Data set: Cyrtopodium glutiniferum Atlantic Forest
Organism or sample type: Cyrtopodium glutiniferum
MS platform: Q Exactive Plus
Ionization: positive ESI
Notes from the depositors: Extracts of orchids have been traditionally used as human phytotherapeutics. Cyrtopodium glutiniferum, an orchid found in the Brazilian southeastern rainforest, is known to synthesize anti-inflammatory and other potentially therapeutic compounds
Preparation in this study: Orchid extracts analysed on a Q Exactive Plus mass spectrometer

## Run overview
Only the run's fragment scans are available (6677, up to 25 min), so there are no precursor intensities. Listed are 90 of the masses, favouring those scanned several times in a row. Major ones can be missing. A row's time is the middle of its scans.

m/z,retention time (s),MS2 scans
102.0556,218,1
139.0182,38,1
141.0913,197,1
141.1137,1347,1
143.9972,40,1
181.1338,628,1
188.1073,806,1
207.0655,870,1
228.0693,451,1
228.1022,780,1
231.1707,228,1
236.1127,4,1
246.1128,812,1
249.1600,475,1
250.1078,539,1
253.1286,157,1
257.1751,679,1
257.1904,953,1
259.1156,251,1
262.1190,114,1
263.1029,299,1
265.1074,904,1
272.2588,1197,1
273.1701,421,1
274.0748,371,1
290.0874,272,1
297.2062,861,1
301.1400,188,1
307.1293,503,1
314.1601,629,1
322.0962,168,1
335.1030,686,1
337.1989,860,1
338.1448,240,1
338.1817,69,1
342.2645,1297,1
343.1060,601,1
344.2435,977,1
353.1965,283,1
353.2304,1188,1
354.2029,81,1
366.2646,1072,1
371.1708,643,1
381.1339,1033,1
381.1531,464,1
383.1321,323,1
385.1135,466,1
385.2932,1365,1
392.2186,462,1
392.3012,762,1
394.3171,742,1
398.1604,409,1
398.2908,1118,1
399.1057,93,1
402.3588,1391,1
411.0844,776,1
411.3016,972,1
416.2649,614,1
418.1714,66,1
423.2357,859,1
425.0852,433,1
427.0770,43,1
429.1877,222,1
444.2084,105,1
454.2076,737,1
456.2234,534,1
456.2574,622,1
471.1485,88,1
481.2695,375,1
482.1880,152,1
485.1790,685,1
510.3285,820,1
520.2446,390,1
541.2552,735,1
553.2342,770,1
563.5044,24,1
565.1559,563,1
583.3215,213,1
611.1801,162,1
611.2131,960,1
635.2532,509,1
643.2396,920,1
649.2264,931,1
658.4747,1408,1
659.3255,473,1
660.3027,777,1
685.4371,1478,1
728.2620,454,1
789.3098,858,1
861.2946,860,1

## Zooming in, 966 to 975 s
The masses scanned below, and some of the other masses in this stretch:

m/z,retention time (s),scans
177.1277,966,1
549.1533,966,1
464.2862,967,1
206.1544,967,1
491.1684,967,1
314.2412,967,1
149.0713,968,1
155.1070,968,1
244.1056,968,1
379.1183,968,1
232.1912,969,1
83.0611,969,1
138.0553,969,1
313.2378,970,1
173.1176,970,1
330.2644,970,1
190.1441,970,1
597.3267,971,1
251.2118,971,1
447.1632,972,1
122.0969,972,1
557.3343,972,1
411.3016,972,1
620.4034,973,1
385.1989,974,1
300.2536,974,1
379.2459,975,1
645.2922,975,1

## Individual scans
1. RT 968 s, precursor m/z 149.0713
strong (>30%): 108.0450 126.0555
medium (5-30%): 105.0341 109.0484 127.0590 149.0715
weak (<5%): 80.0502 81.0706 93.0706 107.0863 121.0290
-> Ion formula probably C8H9N2O+. Some main peaks are unassigned, so the spectrum may be mixed.

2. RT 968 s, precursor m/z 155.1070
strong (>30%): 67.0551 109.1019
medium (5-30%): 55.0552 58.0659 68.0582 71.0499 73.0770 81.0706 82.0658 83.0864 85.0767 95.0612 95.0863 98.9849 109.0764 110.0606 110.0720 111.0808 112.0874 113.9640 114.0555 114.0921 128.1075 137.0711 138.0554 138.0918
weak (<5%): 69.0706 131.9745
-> Likely formula C9H14O2 ([M+H]+, ion C9H15O2+). (p = 0.84).
Assigned peaks: 111.0808: C7H11O+ loss of C2H4O | 109.1019: C8H13+ loss of CH2O2 | 95.0863: C7H11+ loss of C2H4O2 | 83.0864: C6H11+ loss of C3H4O2 | 81.0706: C6H9+ loss of C3H6O2 | 71.0499: C4H7O+ loss of C5H8O | 69.0706: C5H9+ loss of C4H6O2 | 67.0551: C5H7+ loss of C4H8O2 | 55.0552: C4H7+

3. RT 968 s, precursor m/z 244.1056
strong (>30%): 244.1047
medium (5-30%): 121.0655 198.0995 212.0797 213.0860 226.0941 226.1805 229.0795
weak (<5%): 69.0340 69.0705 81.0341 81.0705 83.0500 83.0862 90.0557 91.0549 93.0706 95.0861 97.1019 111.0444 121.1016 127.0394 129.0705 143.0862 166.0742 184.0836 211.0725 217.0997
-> Mass differences fit CH4O to 212.0797. By mass alone: 121.1016 C9H13+, 121.0655 C8H9O+, 111.0444 C6H7O2+, 97.1019 C7H13+, 95.0861 C7H11+, 93.0706 C7H9+, 91.0549 C7H7+, 90.0557 C3H8NO2+, 83.0862 C6H11+, 83.0500 C5H7O+, 81.0705 C6H9+, 81.0341 C5H5O+, 69.0705 C5H9+, 69.0340 C4H5O+. Formula: undetermined. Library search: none.

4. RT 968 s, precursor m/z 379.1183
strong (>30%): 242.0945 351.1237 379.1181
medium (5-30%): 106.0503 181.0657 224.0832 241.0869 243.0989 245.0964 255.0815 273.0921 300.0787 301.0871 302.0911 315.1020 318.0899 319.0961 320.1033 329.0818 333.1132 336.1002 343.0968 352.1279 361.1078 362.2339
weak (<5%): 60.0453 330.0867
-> Likely formula C22H18O6 ([M+H]+, ion C22H19O6+). (p = 0.99).
Assigned peaks: 379.1181: C22H19O6+ precursor | 351.1237: C21H19O5+ loss of CO | 336.1002: C20H16O5+• | 333.1132: C21H17O4+ loss of CH2O2 | 329.0818: C21H13O4+ | 318.0899: C20H14O4+• | 301.0871: C20H13O3+ loss of C2H6O3 | 273.0921: C19H13O2+ | 255.0815: C19H11O+ | 242.0945: C15H14O3+• | 241.0869: C15H13O3+ | 181.0657: C13H9O+

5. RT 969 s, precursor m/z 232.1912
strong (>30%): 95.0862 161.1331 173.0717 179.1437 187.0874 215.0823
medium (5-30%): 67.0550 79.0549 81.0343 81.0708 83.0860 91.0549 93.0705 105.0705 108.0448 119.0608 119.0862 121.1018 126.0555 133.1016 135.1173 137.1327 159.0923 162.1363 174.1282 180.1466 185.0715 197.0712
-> Ion formula probably C12H26NO3+. (p = 0.59).
Assigned peaks: 179.1437: C12H19O+ loss of 2 H2O + NH3 | 161.1331: C12H17+ | 137.1327: C10H17+ | 135.1173: C10H15+ | 133.1016: C10H13+ | 121.1018: C9H13+ | 119.0862: C9H11+ | 105.0705: C8H9+ | 95.0862: C7H11+ | 93.0705: C7H9+ | 91.0549: C7H7+ | 83.0860: C6H11+ | 81.0708: C6H9+ | 81.0343: C5H5O+ | 79.0549: C6H7+ | 67.0550: C5H7+

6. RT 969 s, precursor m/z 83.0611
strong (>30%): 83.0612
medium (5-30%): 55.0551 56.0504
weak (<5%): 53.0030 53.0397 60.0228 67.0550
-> Ion formula probably C4H7N2+. (p = 0.83).
Assigned peaks: 83.0612: C4H7N2+ precursor | 56.0504: C3H6N+ loss of HCN
Chance of each structure for C4H6N2 [M+H]+: 0.09 Fomepizole, Cc1cn[nH]c1 | 0.07 4-methylimidazole, Cc1cnc[nH]1 | 0.05 1-Methylimidazole, Cn1ccnc1 | 0.04 2-Methylimidazole, Cc1ncc[nH]1 | 0.75 other

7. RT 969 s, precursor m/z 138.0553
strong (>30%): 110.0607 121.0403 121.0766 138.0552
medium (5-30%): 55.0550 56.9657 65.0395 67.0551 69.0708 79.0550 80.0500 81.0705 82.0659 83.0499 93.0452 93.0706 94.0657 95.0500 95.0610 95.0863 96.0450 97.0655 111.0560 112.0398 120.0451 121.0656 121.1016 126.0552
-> Ion formula probably C7H8NO2+. Some main peaks are unassigned, so the spectrum may be mixed.

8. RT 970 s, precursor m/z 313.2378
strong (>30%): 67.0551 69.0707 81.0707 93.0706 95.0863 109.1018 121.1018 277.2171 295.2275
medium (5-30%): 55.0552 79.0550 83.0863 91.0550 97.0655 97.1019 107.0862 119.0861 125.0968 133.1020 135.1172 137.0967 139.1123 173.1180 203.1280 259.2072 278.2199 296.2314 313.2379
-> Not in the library, but it fragments like FA 18:2;O offset by +15.9949 = +O. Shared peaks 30, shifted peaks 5. That gives C18H32O4 ([M+H]+). Most simply an extra oxygen (hydroxylated or oxidized form), position undetermined. Treat the relationship as a lead only.
Assigned peaks: 313.2379: C18H33O4+ precursor | 295.2275: C18H31O3+ loss of H2O | 277.2171: C18H29O2+ loss of 2 H2O | 259.2072: C18H27O+ loss of 3 H2O | 139.1123: C9H15O+ | 137.0967: C9H13O+ | 135.1172: C10H15+ | 133.1020: C10H13+ | 125.0968: C8H13O+ | 121.1018: C9H13+ | 119.0861: C9H11+ | 109.1018: C8H13+ | 107.0862: C8H11+ | 97.1019: C7H13+ | 97.0655: C6H9O+ | 95.0863: C7H11+ | 93.0706: C7H9+ | 91.0550: C7H7+ | 83.0863: C6H11+ | 81.0707: C6H9+ | 79.0550: C6H7+ | 69.0707: C5H9+ | 67.0551: C5H7+ | 55.0552: C4H7+

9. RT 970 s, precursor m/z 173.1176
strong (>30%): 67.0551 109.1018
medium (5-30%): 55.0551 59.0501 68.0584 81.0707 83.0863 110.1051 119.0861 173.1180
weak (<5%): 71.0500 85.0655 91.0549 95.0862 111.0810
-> Ion formula C9H17O3+; adduct and structure open. (p = 1.00).
Assigned peaks: 173.1180: C9H17O3+ precursor | 119.0861: C9H11+ loss of 3 H2O | 109.1018: C8H13+ loss of CH2O2 + H2O | 95.0862: C7H11+ loss of C2H6O3 | 91.0549: C7H7+ | 85.0655: C5H9O+ loss of C4H8O2 | 83.0863: C6H11+ loss of C3H6O3 | 81.0707: C6H9+ loss of C3H8O3 | 67.0551: C5H7+ | 59.0501: C3H7O+ | 55.0551: C4H7+

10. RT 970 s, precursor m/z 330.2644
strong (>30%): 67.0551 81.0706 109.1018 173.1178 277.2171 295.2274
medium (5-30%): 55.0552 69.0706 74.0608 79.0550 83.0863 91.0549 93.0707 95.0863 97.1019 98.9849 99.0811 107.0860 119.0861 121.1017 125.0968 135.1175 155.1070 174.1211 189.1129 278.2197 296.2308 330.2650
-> Ion formula C18H36NO4+; adduct and structure open. (p = 1.00).
Assigned peaks: 330.2650: C18H36NO4+ precursor | 295.2274: C18H31O3+ loss of H2O + NH3 | 277.2171: C18H29O2+ loss of 2 H2O + NH3 | 189.1129: C9H17O4+ | 173.1178: C9H17O3+ | 155.1070: C9H15O2+ | 135.1175: C10H15+ | 125.0968: C8H13O+ | 121.1017: C9H13+ | 119.0861: C9H11+ | 109.1018: C8H13+ | 107.0860: C8H11+ | 99.0811: C6H11O+ | 97.1019: C7H13+ | 95.0863: C7H11+ | 93.0707: C7H9+ | 91.0549: C7H7+ | 83.0863: C6H11+ | 81.0706: C6H9+ | 79.0550: C6H7+ | 69.0706: C5H9+ | 67.0551: C5H7+ | 55.0552: C4H7+

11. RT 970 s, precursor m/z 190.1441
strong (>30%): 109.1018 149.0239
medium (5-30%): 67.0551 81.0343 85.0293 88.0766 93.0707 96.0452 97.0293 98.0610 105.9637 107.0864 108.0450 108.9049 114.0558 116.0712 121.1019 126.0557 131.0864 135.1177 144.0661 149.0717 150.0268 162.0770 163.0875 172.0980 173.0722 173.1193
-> Ion formula C9H20NO3+; adduct and structure open. Some main peaks are unassigned, so the spectrum may be mixed.

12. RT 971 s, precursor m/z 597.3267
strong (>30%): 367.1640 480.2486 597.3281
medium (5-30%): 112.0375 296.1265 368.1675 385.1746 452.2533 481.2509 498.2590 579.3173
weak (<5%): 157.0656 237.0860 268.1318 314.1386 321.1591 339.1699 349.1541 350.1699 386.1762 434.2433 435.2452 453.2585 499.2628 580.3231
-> Likely formula C30H46N4O7 ([M+Na]+, ion C30H46N4NaO7+). (p = 0.97).
Assigned peaks: 597.3281: C30H46N4NaO7+ precursor | 579.3173: C30H44N4NaO6+ loss of H2O | 498.2590: C25H37N3NaO6+ loss of C5H9NO | 480.2486: C25H35N3NaO5+ | 452.2533: C24H35N3NaO4+ | 434.2433: C24H33N3NaO3+ | 350.1699: C15H25N3NaO5+ | 339.1699: C18H24N2NaO3+ | 321.1591: C18H22N2NaO2+ | 314.1386: C16H21NNaO4+ | 268.1318: C15H19NNaO2+ | 237.0860: C9H14N2NaO4+ | 112.0375: C3H7NNaO2+

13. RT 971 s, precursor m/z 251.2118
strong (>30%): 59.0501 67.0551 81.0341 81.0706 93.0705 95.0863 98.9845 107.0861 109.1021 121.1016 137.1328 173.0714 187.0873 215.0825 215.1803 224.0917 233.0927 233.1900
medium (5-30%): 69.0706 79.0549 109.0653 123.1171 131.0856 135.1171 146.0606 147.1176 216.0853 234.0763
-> By mass alone: 147.1176 C11H15+, 137.1328 C10H17+, 135.1171 C10H15+, 123.1171 C9H15+, 121.1016 C9H13+, 109.1021 C8H13+, 109.0653 C7H9O+, 107.0861 C8H11+, 95.0863 C7H11+, 93.0705 C7H9+, 81.0706 C6H9+, 81.0341 C5H5O+, 79.0549 C6H7+, 69.0706 C5H9+, 67.0551 C5H7+. Candidate ion formulas, none certain: C15H27N2O+, score 0.24. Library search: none.

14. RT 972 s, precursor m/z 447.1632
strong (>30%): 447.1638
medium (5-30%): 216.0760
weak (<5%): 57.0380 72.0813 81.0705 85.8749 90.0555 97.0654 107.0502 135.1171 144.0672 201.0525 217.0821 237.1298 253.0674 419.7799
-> Ion formula probably C21H28NaO9+. (p = 0.63).
Assigned peaks: 447.1638: C21H28NaO9+ precursor | 216.0760: C11H13NaO3+• | 201.0525: C10H10NaO3+ | 135.1171: C10H15+ | 107.0502: C7H7O+ | 97.0654: C6H9O+ | 81.0705: C6H9+

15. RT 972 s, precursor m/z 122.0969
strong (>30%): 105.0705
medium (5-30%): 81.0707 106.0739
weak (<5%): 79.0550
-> Ion formula C8H12N+; adduct and structure open. (p = 1.00).
Assigned peaks: 105.0705: C8H9+ loss of NH3 | 81.0707: C6H9+ loss of C2H3N

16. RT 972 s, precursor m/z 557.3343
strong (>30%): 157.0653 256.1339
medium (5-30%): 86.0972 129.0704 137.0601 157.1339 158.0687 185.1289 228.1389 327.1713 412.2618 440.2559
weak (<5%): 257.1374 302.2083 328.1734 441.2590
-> Likely formula C30H44N4O6 ([M+H]+, ion C30H45N4O6+). (p = 0.95). Likely class: Carboxylic acids and derivatives.
Assigned peaks: 440.2559: C25H34N3O4+ | 412.2618: C24H34N3O3+ | 327.1713: C19H23N2O3+ | 256.1339: C16H18NO2+ | 228.1389: C15H18NO+ | 185.1289: C9H17N2O2+ | 157.1339: C8H17N2O+ | 157.0653: C11H9O+ | 137.0601: C8H9O2+ | 129.0704: C10H9+ | 86.0972: C5H12N+

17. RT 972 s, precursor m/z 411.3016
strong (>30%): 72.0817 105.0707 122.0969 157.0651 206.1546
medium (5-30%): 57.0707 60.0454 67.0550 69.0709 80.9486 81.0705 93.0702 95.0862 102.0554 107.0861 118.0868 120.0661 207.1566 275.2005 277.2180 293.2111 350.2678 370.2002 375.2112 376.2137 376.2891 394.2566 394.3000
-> Ion formula probably C26H39N2O2+. (p = 0.82).
Assigned peaks: 394.3000: C26H38N2O+• | 376.2891: C26H36N2+• | 277.2180: C18H29O2+ | 206.1546: C13H20NO+ | 157.0651: C11H9O+ | 122.0969: C8H12N+ | 118.0868: C5H12NO2+ | 107.0861: C8H11+ | 105.0707: C8H9+ | 102.0554: C4H8NO2+ | 95.0862: C7H11+ | 93.0702: C7H9+ | 81.0705: C6H9+ | 72.0817: C4H10N+ | 69.0709: C5H9+ | 67.0550: C5H7+ | 60.0454: C2H6NO+ | 57.0707: C4H9+

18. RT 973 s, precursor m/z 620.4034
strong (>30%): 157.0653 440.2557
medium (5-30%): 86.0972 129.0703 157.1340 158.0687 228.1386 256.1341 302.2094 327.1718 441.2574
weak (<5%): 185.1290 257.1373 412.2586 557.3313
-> By mass alone: 157.1340 C8H17N2O+, 157.0653 C11H9O+, 129.0703 C10H9+, 86.0972 C5H12N+. Formula: undetermined. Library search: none.

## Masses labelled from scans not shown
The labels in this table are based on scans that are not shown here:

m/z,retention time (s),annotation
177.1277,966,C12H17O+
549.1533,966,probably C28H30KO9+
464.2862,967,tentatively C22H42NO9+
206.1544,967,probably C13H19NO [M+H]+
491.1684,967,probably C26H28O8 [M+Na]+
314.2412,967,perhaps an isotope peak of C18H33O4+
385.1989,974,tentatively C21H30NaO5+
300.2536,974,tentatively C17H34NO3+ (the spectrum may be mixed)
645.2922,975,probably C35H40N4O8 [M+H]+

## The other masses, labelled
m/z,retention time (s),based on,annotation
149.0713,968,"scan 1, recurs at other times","tentatively C8H9N2O+ (the spectrum may be mixed) (perhaps background, or a peak's tail)"
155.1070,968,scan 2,probably C9H14O2 [M+H]+
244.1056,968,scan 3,unknown
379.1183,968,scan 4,probably C22H18O6 [M+H]+
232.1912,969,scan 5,tentatively C12H26NO3+
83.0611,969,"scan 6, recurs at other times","tentatively C4H7N2+ (perhaps background, or a peak's tail)"
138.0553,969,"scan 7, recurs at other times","tentatively C7H8NO2+ (the spectrum may be mixed) (perhaps background, or a peak's tail)"
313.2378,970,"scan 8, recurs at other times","probably C18H32O4 [M+H]+ (perhaps background, or a peak's tail)"
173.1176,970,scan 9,C9H17O3+
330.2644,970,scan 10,C18H36NO4+
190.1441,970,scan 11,probably C9H20NO3+ (the spectrum may be mixed)
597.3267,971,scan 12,probably C30H46N4O7 [M+Na]+
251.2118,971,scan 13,unknown
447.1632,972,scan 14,tentatively C21H28NaO9+
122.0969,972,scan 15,C8H12N+
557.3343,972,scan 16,probably C30H44N4O6 [M+H]+
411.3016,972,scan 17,tentatively C26H39N2O2+
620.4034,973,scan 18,unknown
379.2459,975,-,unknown